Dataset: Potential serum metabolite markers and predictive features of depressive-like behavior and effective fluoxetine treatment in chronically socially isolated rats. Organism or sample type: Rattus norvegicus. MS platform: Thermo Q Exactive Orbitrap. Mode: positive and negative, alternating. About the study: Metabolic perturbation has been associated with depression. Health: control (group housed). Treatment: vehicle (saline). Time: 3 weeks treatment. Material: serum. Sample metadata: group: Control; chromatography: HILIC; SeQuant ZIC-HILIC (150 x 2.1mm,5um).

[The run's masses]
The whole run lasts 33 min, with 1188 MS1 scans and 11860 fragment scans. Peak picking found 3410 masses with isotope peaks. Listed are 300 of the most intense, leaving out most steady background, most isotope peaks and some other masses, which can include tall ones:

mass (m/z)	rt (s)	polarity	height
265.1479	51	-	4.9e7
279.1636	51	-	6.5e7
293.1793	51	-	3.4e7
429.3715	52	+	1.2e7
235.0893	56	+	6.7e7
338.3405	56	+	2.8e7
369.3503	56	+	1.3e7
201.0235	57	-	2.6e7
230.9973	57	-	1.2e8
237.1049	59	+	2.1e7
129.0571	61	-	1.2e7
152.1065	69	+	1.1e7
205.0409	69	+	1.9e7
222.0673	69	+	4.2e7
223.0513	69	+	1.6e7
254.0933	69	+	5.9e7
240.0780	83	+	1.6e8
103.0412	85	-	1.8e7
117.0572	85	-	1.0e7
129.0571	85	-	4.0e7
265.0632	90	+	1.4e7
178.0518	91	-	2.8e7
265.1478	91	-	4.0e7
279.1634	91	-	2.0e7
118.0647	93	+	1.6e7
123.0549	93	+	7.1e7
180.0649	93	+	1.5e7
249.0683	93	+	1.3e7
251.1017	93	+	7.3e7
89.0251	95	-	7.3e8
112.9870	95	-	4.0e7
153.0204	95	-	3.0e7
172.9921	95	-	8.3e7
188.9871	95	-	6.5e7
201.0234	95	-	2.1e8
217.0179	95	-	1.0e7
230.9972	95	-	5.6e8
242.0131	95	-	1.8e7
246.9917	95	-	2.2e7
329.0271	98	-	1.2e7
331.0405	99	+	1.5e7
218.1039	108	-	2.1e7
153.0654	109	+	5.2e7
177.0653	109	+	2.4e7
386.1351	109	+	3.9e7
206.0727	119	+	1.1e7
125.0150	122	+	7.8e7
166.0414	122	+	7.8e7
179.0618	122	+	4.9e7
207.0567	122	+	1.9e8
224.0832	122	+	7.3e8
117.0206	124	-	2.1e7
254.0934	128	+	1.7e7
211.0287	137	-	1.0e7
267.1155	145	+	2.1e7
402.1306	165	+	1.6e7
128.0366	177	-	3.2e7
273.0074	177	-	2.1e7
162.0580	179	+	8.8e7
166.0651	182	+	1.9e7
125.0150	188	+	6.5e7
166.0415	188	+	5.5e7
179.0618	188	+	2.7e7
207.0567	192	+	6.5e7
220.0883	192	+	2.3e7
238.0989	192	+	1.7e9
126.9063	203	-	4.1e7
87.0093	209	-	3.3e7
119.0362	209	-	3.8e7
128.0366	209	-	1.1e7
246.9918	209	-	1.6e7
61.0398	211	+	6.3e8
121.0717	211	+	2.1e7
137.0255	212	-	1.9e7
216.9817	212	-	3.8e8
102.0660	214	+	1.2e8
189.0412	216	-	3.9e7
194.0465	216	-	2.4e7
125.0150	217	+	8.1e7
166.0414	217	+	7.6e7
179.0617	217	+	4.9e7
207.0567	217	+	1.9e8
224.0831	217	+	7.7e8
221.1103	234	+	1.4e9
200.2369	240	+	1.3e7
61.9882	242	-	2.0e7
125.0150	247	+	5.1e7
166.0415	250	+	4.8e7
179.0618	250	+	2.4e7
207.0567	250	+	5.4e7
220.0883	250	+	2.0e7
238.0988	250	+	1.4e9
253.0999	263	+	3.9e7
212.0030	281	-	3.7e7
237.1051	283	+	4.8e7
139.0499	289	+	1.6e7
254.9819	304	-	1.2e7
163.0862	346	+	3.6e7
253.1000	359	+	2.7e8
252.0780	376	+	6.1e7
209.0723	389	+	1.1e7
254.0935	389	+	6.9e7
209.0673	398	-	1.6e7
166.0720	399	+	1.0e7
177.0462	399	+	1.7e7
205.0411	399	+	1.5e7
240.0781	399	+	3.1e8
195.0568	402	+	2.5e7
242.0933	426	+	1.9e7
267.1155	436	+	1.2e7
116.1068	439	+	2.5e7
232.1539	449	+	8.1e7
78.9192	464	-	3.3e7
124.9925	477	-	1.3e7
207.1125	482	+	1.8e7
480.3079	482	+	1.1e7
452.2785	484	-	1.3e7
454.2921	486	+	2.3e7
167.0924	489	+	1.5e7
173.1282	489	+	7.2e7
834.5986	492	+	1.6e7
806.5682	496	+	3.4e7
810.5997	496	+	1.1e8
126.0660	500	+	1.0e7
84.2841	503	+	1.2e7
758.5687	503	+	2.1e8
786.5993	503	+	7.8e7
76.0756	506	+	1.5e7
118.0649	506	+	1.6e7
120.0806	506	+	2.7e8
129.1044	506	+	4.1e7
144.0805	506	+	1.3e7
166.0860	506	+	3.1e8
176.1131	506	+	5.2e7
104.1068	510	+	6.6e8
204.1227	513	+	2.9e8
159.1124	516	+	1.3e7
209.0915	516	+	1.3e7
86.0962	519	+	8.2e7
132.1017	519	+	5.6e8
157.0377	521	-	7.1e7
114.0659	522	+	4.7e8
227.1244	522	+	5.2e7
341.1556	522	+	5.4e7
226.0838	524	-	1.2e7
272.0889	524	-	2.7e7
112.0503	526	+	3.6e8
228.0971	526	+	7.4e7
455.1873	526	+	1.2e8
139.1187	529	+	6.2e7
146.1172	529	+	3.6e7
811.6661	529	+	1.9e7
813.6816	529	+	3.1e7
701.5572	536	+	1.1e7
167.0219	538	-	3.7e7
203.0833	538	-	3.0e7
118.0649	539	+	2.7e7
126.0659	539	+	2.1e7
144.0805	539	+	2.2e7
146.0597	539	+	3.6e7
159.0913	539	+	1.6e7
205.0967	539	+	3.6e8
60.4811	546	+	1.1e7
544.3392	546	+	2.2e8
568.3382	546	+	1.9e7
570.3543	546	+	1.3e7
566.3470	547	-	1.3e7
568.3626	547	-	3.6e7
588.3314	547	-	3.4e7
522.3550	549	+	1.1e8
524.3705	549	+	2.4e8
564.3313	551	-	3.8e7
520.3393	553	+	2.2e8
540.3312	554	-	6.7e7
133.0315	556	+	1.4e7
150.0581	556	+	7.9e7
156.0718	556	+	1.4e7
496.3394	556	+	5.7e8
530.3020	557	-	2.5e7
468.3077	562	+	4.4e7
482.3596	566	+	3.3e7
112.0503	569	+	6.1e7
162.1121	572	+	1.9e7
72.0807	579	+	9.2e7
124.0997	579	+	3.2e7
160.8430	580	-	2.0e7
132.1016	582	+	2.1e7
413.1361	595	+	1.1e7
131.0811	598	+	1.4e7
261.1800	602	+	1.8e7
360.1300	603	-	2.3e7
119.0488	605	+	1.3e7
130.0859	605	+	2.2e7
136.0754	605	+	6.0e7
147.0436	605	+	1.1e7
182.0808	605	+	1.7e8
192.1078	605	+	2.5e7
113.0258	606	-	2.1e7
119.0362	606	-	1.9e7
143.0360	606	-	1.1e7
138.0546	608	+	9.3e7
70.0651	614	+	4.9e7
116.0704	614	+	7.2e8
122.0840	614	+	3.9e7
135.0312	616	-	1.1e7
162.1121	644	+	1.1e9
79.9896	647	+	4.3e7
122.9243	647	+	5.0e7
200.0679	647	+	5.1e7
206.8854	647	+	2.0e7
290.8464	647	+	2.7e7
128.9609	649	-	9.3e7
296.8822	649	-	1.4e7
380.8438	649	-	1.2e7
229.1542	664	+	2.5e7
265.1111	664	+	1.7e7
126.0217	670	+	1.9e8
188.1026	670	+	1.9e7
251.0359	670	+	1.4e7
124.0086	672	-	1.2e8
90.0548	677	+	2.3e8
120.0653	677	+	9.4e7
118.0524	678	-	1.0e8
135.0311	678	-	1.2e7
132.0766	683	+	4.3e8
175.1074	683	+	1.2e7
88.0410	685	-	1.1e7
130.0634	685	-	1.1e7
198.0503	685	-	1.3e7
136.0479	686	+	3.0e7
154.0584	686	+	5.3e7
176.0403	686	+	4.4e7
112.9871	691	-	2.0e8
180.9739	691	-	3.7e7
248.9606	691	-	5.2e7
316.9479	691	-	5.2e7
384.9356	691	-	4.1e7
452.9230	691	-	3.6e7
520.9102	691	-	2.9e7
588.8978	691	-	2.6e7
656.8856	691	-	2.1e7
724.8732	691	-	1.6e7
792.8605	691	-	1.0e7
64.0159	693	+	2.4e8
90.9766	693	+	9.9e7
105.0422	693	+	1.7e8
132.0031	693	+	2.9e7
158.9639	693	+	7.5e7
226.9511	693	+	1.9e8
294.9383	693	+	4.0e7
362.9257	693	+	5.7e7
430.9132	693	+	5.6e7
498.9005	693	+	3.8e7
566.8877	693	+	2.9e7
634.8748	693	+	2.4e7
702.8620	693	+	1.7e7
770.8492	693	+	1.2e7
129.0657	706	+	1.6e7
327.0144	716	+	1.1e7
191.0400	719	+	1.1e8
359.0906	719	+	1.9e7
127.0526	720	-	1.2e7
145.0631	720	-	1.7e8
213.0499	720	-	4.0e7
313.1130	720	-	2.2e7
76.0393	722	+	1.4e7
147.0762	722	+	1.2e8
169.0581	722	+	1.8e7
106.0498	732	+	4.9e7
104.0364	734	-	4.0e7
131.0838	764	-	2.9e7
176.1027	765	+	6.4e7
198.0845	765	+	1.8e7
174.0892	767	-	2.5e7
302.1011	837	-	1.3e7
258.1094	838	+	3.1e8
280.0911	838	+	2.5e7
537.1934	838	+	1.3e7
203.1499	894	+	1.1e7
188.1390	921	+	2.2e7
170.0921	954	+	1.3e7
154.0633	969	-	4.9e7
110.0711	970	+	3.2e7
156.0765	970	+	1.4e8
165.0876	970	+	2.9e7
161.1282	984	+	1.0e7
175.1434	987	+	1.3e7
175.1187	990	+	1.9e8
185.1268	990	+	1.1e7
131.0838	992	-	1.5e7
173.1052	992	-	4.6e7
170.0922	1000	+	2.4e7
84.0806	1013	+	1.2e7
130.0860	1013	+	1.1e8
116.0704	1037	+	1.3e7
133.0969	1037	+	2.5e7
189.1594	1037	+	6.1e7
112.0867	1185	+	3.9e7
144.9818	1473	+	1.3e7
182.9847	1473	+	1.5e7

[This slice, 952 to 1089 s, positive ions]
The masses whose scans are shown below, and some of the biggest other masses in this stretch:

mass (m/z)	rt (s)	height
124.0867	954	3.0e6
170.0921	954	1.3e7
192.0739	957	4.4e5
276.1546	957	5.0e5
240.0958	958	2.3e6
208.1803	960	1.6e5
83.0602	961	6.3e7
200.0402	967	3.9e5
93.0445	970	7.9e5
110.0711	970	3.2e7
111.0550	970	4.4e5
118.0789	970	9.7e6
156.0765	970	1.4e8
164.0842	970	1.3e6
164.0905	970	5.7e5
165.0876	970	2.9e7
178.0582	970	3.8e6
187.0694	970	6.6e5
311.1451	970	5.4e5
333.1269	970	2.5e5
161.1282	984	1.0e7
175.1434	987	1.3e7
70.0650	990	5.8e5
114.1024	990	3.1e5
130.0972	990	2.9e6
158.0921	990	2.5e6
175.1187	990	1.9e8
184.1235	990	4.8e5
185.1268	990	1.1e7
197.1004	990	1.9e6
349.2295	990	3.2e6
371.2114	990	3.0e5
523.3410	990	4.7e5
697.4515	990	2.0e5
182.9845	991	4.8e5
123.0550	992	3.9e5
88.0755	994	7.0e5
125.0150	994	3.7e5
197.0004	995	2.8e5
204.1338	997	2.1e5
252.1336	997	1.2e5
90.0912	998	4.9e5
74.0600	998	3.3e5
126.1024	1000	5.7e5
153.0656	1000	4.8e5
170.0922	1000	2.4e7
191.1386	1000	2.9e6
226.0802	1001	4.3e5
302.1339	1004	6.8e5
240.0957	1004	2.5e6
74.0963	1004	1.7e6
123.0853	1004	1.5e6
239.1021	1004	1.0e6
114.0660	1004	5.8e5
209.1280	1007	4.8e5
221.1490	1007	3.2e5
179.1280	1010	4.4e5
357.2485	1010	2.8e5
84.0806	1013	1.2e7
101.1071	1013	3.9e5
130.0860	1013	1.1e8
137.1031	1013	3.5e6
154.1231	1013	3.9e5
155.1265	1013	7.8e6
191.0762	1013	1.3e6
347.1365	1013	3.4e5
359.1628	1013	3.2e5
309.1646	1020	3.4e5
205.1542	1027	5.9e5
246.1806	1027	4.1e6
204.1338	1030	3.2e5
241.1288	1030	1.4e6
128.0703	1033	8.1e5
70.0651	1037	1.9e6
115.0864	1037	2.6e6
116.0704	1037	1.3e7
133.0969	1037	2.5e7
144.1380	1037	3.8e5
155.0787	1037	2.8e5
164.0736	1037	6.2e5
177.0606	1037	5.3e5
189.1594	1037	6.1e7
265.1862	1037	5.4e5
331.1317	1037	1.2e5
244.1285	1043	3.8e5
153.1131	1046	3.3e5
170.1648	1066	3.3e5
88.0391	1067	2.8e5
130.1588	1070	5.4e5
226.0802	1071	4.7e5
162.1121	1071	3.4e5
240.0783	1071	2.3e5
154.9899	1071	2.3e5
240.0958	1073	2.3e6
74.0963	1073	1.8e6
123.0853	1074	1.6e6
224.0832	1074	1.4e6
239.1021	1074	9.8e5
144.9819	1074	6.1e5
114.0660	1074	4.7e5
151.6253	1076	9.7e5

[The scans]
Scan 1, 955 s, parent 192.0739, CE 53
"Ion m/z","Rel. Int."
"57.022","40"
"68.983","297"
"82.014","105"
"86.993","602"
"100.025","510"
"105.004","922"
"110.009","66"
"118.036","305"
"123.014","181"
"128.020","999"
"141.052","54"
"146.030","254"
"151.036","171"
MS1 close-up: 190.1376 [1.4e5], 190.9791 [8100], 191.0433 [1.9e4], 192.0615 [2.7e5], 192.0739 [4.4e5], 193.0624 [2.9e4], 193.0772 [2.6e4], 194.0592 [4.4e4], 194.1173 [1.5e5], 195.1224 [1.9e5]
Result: The ion is C7H11N3NaO2+. Another ion of the same compound would help confirm this. Some main peaks are unassigned, so the spectrum may be mixed.

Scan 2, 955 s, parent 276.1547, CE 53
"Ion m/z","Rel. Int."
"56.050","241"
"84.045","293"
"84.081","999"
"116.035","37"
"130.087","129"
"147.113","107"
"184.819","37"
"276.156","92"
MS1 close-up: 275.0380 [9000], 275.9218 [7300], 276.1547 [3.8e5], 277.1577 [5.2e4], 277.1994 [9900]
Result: Likely formula C11H21N3O5 ([M+H]+, ion C11H22N3O5+).
Fragment ions: 56.050 C3H6N+; 84.045 C4H6NO+; 84.081 C5H10N+; 130.087 C6H12NO2+; 147.113 C6H15N2O2+; 276.156 precursor
Candidates for C11H21N3O5 [M+H]+, with the chance of each: gamma-Glutamyllysine, NCCCCC(NC(=O)CCC(N)C(=O)O)C(=O)O, p=0.22; lysylglutamic acid, NCCCCC(N)C(=O)NC(CCC(=O)O)C(=O)O, p=0.10; H-Glu-Lys-OH, NCCCCC(NC(=O)C(N)CCC(=O)O)C(=O)O, p=0.04; NC(CCCCNC(=O)CCC(N)C(=O)O)C(=O)O, p=0.04; not listed, p=0.60

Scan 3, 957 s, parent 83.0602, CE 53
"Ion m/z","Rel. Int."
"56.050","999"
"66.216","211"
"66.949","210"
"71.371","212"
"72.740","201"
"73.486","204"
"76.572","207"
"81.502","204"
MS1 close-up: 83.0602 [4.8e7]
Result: The ion is C4H7N2+. This scan alone may not settle the call. Some main peaks are unassigned, so the spectrum may be mixed.

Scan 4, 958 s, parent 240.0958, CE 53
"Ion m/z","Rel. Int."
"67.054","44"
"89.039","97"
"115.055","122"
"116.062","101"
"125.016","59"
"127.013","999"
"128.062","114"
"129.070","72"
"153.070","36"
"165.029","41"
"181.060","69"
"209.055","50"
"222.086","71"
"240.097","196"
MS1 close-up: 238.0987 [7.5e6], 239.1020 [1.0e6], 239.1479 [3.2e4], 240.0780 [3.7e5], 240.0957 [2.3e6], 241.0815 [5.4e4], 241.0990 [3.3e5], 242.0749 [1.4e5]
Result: The ion is C13H17ClNO+. What was isolated is the M+2 isotope of that ion.

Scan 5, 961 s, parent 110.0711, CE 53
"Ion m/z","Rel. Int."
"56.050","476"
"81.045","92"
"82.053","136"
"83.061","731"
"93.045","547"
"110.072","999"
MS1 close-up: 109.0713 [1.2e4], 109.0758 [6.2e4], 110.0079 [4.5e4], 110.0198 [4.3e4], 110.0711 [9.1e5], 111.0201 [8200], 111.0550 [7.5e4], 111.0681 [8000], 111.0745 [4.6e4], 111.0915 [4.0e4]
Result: The ion is C5H8N3+. May be an in-source fragment.
Fragment ions: 56.050 C3H6N+; 81.045 C4H5N2+; 83.061 C4H7N2+; 93.045 C5H5N2+; 110.072 precursor

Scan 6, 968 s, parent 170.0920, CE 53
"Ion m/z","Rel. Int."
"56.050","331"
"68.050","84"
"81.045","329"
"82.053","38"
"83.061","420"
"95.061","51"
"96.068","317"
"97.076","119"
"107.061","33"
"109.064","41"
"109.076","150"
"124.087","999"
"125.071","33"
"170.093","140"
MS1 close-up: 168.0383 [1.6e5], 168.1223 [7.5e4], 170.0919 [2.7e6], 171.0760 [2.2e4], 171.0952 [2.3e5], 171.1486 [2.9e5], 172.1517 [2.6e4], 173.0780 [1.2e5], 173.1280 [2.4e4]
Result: Likely 1-Methyl-L-histidine, Cn1cnc(CC(N)C(=O)O)c1 (C7H11N3O2, [M+H]+). Likely class: Carboxylic acids and derivatives.
Fragment ions: 56.050 C3H6N+; 68.050 C4H6N+; 81.045 C4H5N2+ (piece *c1cn(C)cn1); 83.061 C4H7N2+ (piece *c1cn(C)cn1); 95.061 C5H7N2+ (piece *Cc1cn(C)cn1); 97.076 C5H9N2+ (piece *Cc1cn(C)cn1); 109.076 C6H9N2+; 124.087 C6H10N3+; 170.093 precursor
Candidates for C7H11N3O2 [M+H]+, with the chance of each: 1-Methyl-L-histidine, Cn1cnc(CC(N)C(=O)O)c1, p=0.88; not listed, p=0.12

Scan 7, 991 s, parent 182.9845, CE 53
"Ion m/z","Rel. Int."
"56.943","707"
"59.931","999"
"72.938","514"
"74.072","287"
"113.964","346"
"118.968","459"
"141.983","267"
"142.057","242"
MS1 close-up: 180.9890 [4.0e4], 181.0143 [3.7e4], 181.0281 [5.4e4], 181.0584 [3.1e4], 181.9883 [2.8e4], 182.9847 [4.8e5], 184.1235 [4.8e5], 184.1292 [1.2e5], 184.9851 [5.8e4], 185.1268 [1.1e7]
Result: Likely inorganic or metal-containing ion.

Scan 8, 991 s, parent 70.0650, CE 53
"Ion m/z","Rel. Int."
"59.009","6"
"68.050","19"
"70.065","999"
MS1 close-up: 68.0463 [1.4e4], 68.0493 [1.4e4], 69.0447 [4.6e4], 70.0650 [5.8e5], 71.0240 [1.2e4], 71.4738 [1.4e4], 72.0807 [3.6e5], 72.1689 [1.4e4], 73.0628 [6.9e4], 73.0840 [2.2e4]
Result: The ion is C4H8N+. This scan alone may not settle the call.

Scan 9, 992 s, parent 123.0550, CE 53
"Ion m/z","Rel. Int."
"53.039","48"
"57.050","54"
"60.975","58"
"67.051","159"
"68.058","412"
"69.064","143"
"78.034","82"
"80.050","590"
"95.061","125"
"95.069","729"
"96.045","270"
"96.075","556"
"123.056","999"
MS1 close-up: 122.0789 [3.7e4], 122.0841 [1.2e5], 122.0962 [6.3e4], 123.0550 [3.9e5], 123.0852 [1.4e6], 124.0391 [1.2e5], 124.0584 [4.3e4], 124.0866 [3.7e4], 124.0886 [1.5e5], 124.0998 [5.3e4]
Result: The ion is C6H7N2O+. The spectrum may be mixed.

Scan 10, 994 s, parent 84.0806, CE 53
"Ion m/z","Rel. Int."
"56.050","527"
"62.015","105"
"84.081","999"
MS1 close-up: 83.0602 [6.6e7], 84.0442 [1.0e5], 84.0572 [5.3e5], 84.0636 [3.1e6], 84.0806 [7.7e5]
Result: The ion is C5H10N+. This scan alone may not settle the call. The spectrum may be mixed.
Fragment ions: 56.050 C3H6N+; 84.081 precursor
Candidates for C5H11NO [M+H-H2O]+, with the chance of each: Prolinol, OCC1CCCN1, p=0.16; not listed, p=0.84

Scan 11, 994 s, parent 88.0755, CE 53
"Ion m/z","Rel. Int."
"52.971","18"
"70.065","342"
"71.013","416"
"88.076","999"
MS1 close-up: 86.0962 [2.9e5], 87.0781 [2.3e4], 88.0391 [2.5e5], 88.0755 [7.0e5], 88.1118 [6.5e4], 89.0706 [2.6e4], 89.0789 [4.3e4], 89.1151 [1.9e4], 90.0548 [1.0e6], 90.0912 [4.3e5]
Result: Likely formula C4H9NO ([M+H]+, ion C4H10NO+).

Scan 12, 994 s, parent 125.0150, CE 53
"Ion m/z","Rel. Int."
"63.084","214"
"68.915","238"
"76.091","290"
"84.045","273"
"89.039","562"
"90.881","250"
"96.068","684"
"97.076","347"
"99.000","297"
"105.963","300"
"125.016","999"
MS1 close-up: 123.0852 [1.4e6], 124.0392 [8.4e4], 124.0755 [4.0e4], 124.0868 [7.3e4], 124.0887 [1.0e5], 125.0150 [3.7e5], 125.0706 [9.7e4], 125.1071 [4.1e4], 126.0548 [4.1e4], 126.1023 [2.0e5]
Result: The ion is C7H6Cl+. This scan alone may not settle the call.

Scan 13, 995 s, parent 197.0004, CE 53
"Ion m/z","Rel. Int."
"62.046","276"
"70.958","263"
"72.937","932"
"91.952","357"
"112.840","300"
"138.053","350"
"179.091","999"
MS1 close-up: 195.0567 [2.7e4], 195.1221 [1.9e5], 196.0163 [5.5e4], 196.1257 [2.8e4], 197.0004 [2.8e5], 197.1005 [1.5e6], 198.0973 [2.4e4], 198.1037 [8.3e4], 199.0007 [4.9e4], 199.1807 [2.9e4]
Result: Likely inorganic or metal-containing ion. This scan alone may not settle the call. The spectrum may be mixed.

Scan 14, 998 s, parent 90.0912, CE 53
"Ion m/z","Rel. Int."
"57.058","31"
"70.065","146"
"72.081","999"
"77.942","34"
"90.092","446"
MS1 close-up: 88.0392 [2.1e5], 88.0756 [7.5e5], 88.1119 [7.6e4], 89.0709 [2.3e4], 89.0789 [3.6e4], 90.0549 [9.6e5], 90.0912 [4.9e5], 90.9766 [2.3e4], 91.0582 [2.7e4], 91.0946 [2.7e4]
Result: [M+H]+ of C4H11NO; best candidate, uncertain: Dimethylethanolamine, CN(C)CCO. Likely class: Organonitrogen compounds. The spectrum may be mixed.
Fragment ions: 72.081 C4H10N+; 90.092 precursor
Candidates for C4H11NO [M+H]+, with the chance of each: Dimethylethanolamine, CN(C)CCO, p=0.58; not listed, p=0.42

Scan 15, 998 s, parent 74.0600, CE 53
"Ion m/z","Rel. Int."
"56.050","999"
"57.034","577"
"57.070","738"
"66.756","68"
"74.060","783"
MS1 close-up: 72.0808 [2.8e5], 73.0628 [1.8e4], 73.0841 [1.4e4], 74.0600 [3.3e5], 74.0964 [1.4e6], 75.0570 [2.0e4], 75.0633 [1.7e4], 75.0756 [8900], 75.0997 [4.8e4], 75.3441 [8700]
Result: Likely formula C3H7NO ([M+H]+, ion C3H8NO+). The spectrum may be mixed.
Fragment ions: 56.050 C3H6N+; 57.034 C3H5O+; 74.060 precursor
Candidates for C3H7NO [M+H]+, with the chance of each: Aminoacetone, CC(=O)CN, p=0.31; not listed, p=0.69

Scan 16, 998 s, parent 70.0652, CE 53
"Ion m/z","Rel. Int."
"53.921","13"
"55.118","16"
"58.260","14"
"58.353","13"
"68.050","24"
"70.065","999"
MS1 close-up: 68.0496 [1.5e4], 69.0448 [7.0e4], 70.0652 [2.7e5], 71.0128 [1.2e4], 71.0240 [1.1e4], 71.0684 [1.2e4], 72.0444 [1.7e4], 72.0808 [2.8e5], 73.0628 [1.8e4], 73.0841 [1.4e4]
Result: The ion is C4H8N+. This scan alone may not settle the call.

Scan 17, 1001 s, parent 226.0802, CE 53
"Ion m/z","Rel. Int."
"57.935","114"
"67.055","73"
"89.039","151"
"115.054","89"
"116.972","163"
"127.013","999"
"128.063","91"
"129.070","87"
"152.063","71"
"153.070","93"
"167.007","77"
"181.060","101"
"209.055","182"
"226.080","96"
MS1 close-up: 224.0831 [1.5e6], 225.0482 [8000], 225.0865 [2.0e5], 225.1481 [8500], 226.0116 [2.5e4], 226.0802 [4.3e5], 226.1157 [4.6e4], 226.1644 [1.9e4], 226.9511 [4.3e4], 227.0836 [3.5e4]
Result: The ion is C12H15ClNO+. What was isolated is the M+2 isotope of that ion.

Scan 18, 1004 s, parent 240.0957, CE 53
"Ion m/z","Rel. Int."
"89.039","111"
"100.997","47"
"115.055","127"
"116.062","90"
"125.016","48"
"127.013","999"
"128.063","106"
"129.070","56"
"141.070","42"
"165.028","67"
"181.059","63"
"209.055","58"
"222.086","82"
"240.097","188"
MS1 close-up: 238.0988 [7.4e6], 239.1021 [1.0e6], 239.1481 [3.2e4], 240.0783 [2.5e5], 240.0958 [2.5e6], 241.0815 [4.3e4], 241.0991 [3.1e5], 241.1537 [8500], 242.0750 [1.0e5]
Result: The ion is C13H17ClNO+. What was isolated is the M+2 isotope of that ion.

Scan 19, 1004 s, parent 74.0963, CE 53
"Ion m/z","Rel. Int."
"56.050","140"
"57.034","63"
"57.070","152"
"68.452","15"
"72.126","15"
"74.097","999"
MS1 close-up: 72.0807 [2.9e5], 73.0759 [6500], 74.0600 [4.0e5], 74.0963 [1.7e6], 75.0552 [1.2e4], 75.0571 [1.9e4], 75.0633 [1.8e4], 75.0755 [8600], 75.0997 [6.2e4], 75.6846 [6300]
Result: The ion is C4H12N+.

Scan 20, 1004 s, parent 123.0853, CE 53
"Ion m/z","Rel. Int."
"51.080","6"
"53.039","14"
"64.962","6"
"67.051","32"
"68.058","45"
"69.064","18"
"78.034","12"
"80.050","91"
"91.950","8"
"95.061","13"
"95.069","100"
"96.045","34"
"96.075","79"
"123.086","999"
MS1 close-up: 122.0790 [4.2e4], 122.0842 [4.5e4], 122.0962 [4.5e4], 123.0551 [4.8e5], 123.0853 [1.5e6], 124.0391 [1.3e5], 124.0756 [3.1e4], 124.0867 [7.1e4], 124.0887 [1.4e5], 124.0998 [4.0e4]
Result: Losses from the precursor: HCN to 96.075. No formula scored well. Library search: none.

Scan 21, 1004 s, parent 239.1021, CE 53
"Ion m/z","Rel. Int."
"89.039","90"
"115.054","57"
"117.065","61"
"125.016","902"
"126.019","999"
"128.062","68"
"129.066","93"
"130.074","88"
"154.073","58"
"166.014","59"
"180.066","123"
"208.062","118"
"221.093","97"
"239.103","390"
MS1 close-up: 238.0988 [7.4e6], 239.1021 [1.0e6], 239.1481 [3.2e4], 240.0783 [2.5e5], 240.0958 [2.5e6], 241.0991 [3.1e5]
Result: The ion is C13H17ClNO+. What was isolated is the M+1 isotope of that ion.

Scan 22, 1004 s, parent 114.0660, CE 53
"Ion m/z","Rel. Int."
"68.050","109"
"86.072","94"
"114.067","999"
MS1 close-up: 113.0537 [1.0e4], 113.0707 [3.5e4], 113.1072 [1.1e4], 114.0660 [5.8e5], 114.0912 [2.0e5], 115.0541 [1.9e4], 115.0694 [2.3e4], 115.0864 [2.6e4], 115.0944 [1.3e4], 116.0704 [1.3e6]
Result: The ion is C4H8N3O+. This scan alone may not settle the call.

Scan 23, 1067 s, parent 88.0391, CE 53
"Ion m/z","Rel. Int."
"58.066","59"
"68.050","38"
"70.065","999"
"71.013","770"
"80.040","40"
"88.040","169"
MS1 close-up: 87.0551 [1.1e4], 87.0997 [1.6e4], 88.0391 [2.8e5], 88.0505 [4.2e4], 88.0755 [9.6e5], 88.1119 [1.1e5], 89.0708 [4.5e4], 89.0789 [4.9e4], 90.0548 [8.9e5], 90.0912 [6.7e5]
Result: The ion is C3H6NO2+. The spectrum may be mixed.

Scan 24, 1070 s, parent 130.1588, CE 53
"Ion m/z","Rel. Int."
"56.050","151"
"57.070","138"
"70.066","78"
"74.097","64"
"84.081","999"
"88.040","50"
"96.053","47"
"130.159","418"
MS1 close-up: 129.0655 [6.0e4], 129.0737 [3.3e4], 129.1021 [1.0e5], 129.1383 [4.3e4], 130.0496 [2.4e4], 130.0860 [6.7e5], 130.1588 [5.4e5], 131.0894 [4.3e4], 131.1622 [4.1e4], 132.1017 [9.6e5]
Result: Best ion formula, uncertain: C8H20N+. Some main peaks are unassigned, so the spectrum may be mixed. The spectrum may be mixed.

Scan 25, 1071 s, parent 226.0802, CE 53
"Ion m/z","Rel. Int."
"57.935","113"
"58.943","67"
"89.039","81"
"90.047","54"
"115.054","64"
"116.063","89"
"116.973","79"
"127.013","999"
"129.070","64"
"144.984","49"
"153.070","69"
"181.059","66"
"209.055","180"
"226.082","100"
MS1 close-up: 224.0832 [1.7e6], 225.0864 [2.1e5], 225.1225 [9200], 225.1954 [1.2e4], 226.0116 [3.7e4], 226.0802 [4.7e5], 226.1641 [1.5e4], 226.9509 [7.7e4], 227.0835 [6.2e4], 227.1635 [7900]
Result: The ion is C12H15ClNO+. What was isolated is the M+2 isotope of that ion.

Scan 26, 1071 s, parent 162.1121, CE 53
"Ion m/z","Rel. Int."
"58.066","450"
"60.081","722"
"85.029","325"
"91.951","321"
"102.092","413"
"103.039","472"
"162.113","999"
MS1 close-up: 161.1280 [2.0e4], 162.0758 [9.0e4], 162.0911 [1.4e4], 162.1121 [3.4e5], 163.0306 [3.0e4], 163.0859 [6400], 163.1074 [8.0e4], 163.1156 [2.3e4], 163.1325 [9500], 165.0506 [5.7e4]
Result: The ion is C7H16NO3+. Likely class: Organonitrogen compounds.
Fragment ions: 58.066 C3H8N+; 60.081 C3H10N+; 85.029 C4H5O2+; 102.092 C5H12NO+; 103.039 C4H7O3+; 162.113 precursor

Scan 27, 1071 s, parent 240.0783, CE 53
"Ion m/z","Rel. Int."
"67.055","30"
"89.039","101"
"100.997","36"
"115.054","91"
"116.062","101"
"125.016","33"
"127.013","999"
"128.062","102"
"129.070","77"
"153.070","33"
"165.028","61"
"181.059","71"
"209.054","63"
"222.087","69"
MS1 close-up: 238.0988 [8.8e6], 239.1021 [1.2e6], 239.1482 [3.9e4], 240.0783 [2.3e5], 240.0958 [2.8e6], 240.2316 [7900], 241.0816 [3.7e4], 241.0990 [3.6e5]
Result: No formula scored well. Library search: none. The spectrum may be mixed.

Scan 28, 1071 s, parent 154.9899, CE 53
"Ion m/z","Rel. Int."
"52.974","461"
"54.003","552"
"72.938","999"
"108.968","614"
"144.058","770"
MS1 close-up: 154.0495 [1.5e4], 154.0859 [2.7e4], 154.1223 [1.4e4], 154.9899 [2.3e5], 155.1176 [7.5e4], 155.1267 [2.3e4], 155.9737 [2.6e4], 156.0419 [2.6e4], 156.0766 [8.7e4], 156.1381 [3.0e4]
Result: Likely inorganic or metal-containing ion.

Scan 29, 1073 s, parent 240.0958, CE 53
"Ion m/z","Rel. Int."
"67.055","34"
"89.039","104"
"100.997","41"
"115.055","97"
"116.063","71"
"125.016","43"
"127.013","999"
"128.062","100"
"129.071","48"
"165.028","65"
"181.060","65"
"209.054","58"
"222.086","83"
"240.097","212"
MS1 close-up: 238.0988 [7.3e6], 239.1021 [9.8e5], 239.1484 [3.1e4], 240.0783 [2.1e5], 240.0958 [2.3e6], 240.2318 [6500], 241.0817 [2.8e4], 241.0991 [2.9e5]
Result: The ion is C13H17ClNO+. What was isolated is the M+2 isotope of that ion.

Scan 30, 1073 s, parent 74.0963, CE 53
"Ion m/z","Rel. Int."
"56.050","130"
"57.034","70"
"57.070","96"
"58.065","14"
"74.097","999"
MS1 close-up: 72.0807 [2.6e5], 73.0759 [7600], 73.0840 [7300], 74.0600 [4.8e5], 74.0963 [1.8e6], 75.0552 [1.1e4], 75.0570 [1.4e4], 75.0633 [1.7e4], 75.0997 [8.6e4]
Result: Likely formula C4H11N ([M+H]+, ion C4H12N+).

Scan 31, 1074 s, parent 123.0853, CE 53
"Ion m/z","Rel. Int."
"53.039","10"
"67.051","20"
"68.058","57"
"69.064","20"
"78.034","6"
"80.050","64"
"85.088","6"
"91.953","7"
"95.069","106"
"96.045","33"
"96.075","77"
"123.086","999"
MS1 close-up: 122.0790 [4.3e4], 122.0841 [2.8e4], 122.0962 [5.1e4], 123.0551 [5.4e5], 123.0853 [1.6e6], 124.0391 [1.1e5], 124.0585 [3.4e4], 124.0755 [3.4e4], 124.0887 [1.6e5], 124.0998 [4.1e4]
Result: Losses from the precursor: HCN to 96.075. No formula scored well. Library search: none.

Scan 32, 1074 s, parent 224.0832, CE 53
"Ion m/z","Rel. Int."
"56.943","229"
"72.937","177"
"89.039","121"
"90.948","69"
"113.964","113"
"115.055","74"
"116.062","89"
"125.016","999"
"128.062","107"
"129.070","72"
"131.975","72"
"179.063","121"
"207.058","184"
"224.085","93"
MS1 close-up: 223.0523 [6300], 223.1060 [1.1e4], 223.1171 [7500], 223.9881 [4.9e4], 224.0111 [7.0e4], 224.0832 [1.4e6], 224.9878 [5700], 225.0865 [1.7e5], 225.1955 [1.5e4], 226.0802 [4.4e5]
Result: The ion is C12H15ClNO+.
Fragment ions: 89.039 C7H5+; 115.055 C9H7+; 125.016 C7H6Cl+; 128.062 C10H8+•; 129.070 C10H9+; 179.063 C11H12Cl+; 207.058 C12H12ClO+; 224.085 precursor

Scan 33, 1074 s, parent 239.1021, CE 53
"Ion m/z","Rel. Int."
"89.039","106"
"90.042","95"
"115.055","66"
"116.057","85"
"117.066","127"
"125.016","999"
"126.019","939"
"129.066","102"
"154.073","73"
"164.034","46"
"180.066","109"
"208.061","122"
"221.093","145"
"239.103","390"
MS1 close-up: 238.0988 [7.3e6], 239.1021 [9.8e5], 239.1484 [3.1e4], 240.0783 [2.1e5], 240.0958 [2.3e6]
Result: The ion is C13H17ClNO+. What was isolated is the M+1 isotope of that ion.

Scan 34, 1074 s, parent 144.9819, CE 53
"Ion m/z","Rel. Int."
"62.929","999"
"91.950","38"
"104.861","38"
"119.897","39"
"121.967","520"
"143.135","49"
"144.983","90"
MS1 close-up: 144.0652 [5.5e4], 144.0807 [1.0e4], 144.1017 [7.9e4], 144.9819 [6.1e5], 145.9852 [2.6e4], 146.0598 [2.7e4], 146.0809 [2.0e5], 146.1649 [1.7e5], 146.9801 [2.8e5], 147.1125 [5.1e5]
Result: Likely inorganic or metal-containing ion.

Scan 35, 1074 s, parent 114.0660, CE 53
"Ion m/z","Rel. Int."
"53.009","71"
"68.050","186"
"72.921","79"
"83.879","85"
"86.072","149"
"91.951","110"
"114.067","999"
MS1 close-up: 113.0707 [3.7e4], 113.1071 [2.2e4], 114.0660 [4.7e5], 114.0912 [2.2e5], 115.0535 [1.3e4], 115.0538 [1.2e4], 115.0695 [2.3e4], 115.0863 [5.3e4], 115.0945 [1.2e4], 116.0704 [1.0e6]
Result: Likely formula C4H7N3O ([M+H]+, ion C4H8N3O+).

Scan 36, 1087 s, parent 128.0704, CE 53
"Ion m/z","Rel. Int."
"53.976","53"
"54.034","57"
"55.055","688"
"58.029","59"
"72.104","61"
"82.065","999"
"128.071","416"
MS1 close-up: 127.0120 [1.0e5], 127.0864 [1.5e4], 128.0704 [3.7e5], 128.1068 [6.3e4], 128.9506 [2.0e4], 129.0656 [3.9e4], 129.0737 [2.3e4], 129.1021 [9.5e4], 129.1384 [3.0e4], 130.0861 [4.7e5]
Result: The ion is C6H10NO2+.
Fragment ions: 54.034 C3H4N+; 55.055 C4H7+; 58.029 C2H4NO+; 82.065 C5H8N+; 128.071 precursor

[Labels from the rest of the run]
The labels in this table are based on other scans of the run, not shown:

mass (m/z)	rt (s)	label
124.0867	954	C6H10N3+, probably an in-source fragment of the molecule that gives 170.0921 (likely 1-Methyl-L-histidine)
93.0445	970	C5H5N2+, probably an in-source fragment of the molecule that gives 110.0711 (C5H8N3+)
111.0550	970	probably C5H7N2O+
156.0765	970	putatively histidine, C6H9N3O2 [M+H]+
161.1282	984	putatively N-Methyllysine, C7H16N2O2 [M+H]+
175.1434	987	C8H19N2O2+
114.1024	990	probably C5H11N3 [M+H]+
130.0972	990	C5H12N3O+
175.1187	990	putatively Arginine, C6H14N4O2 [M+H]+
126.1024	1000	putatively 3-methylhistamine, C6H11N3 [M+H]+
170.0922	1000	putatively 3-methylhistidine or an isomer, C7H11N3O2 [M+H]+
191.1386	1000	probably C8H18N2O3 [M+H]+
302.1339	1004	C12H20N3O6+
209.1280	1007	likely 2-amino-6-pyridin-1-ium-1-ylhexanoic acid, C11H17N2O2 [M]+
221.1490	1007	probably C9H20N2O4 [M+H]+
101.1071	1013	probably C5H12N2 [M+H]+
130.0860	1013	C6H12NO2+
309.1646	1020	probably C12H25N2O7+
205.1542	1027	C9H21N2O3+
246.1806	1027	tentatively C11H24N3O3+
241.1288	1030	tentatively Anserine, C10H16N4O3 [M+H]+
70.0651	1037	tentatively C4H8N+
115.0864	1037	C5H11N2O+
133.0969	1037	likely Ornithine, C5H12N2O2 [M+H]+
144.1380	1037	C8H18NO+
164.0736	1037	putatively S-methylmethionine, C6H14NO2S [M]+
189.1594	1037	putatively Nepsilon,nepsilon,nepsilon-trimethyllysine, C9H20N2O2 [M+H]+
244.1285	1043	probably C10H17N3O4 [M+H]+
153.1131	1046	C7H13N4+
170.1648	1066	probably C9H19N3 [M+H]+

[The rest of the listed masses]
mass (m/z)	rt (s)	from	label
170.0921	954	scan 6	likely 1-Methyl-L-histidine, C7H11N3O2 [M+H]+
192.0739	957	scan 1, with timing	probably [M+Na]+ of the molecule that gives 170.0921 (likely 1-Methyl-L-histidine)
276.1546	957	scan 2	probably C11H21N3O5 [M+H]+
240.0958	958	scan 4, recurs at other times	perhaps an isotope peak of C13H17ClNO+ (perhaps background, or a peak's tail)
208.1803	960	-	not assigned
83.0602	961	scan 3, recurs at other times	probably C4H7N2+ (the spectrum may be mixed) (perhaps background, or a peak's tail)
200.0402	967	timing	probably [M+2Na-H]+ of the molecule that gives 156.0765 (putatively histidine)
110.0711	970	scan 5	C5H8N3+
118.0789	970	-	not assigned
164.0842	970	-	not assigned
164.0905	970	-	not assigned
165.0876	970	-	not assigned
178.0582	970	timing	probably [M+Na]+ of the molecule that gives 156.0765 (putatively histidine)
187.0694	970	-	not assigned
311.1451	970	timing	probably [2M+H]+ of the molecule that gives 156.0765 (putatively histidine)
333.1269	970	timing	probably [2M+Na]+ of the molecule that gives 156.0765 (putatively histidine)
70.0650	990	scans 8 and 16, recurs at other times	probably C4H8N+ (perhaps background, or a peak's tail)
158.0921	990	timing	probably [M+H-NH3]+ of the molecule that gives 175.1187 (putatively Arginine)
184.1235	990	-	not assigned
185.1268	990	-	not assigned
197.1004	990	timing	probably [M+Na]+ of the molecule that gives 175.1187 (putatively Arginine)
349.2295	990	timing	probably [2M+H]+ of the molecule that gives 175.1187 (putatively Arginine)
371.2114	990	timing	probably [2M+Na]+ of the molecule that gives 175.1187 (putatively Arginine)
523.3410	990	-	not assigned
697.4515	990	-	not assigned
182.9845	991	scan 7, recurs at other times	probably an inorganic or metal-containing ion (perhaps background, or a peak's tail)
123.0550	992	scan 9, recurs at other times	probably C6H7N2O+ (the spectrum may be mixed) (perhaps background, or a peak's tail)
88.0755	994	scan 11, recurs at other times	probably C4H9NO [M+H]+ (perhaps background, or a peak's tail)
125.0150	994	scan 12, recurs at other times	probably C7H6Cl+ (perhaps background, or a peak's tail)
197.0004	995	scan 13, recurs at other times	probably an inorganic or metal-containing ion (perhaps background, or a peak's tail)
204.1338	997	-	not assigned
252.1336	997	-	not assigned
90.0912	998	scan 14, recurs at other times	tentatively Dimethylethanolamine, C4H11NO [M+H]+ (the spectrum may be mixed) (perhaps background, or a peak's tail)
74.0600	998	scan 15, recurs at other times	probably C3H7NO [M+H]+ (the spectrum may be mixed) (perhaps background, or a peak's tail)
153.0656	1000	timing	probably [M+H-NH3]+ of the molecule that gives 170.0922 (putatively 3-methylhistidine or an isomer)
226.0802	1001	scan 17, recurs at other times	perhaps an isotope peak of C12H15ClNO+ (perhaps background, or a peak's tail)
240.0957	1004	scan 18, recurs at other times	perhaps an isotope peak of C13H17ClNO+ (perhaps background, or a peak's tail)
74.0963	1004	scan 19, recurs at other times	probably C4H12N+ (perhaps background, or a peak's tail)
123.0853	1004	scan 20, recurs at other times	not assigned (perhaps background, or a peak's tail)
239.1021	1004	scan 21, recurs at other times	perhaps an isotope peak of C13H17ClNO+ (perhaps background, or a peak's tail)
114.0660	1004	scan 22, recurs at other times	probably C4H8N3O+ (perhaps background, or a peak's tail)
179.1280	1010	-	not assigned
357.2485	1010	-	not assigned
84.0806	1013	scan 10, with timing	probably [M+H-NH3]+ of the molecule that gives 101.1071 (C5H12N2)
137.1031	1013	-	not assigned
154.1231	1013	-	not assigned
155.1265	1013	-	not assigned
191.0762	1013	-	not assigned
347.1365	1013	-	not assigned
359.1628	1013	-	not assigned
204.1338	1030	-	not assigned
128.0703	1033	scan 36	C6H10NO2+
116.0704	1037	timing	probably [M+H-NH3]+ of the molecule that gives 133.0969 (likely Ornithine)
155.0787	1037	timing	probably [M+Na]+ of the molecule that gives 133.0969 (likely Ornithine)
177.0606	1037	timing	probably [M+2Na-H]+ of the molecule that gives 133.0969 (likely Ornithine)
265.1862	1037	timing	probably [2M+H]+ of the molecule that gives 133.0969 (likely Ornithine)
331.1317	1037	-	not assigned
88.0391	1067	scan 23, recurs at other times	probably C3H6NO2+ (the spectrum may be mixed) (perhaps background, or a peak's tail)
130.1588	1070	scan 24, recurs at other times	tentatively C8H20N+ (the spectrum may be mixed) (perhaps background, or a peak's tail)
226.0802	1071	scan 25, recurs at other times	perhaps an isotope peak of C12H15ClNO+ (perhaps background, or a peak's tail)
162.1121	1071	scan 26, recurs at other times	C7H16NO3+ (perhaps background, or a peak's tail)
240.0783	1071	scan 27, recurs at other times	not assigned (perhaps background, or a peak's tail)
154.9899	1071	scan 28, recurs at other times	probably an inorganic or metal-containing ion (perhaps background, or a peak's tail)
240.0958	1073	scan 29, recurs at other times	perhaps an isotope peak of C13H17ClNO+ (perhaps background, or a peak's tail)
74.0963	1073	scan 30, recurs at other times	probably C4H11N [M+H]+ (perhaps background, or a peak's tail)
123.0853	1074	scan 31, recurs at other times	not assigned (perhaps background, or a peak's tail)
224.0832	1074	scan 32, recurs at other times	C12H15ClNO+ (perhaps background, or a peak's tail)
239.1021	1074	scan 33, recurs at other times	perhaps an isotope peak of C13H17ClNO+ (perhaps background, or a peak's tail)
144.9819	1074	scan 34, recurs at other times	probably an inorganic or metal-containing ion (perhaps background, or a peak's tail)
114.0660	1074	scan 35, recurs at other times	probably C4H7N3O [M+H]+ (perhaps background, or a peak's tail)
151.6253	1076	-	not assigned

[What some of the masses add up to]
- At 954 s, 3 masses probably come from one molecule, likely 1-Methyl-L-histidine (C7H11N3O2): 170.0921 [M+H]+, 192.0739 [M+Na]+ and 124.0867 fragment.
- At 970 s, 5 masses probably come from one molecule, putatively histidine (C6H9N3O2): 156.0765 [M+H]+, 178.0582 [M+Na]+, 200.0402 [M+2Na-H]+, 311.1451 [2M+H]+ and 333.1269 [2M+Na]+.
- At 990 s, 5 masses probably come from one molecule, putatively Arginine (C6H14N4O2): 175.1187 [M+H]+, 197.1004 [M+Na]+, 349.2295 [2M+H]+, 371.2114 [2M+Na]+ and 158.0921 [M+H-NH3]+.
- At 1000 s, 2 masses probably come from one molecule, putatively 3-methylhistidine or an isomer (C7H11N3O2): 170.0922 [M+H]+ and 153.0656 [M+H-NH3]+.
- At 1013 s, 2 masses probably come from one molecule, C5H12N2: 101.1071 [M+H]+ and 84.0806 [M+H-NH3]+.
- At 1037 s, 5 masses probably come from one molecule, likely Ornithine (C5H12N2O2): 133.0969 [M+H]+, 155.0787 [M+Na]+, 177.0606 [M+2Na-H]+, 265.1862 [2M+H]+ and 116.0704 [M+H-NH3]+.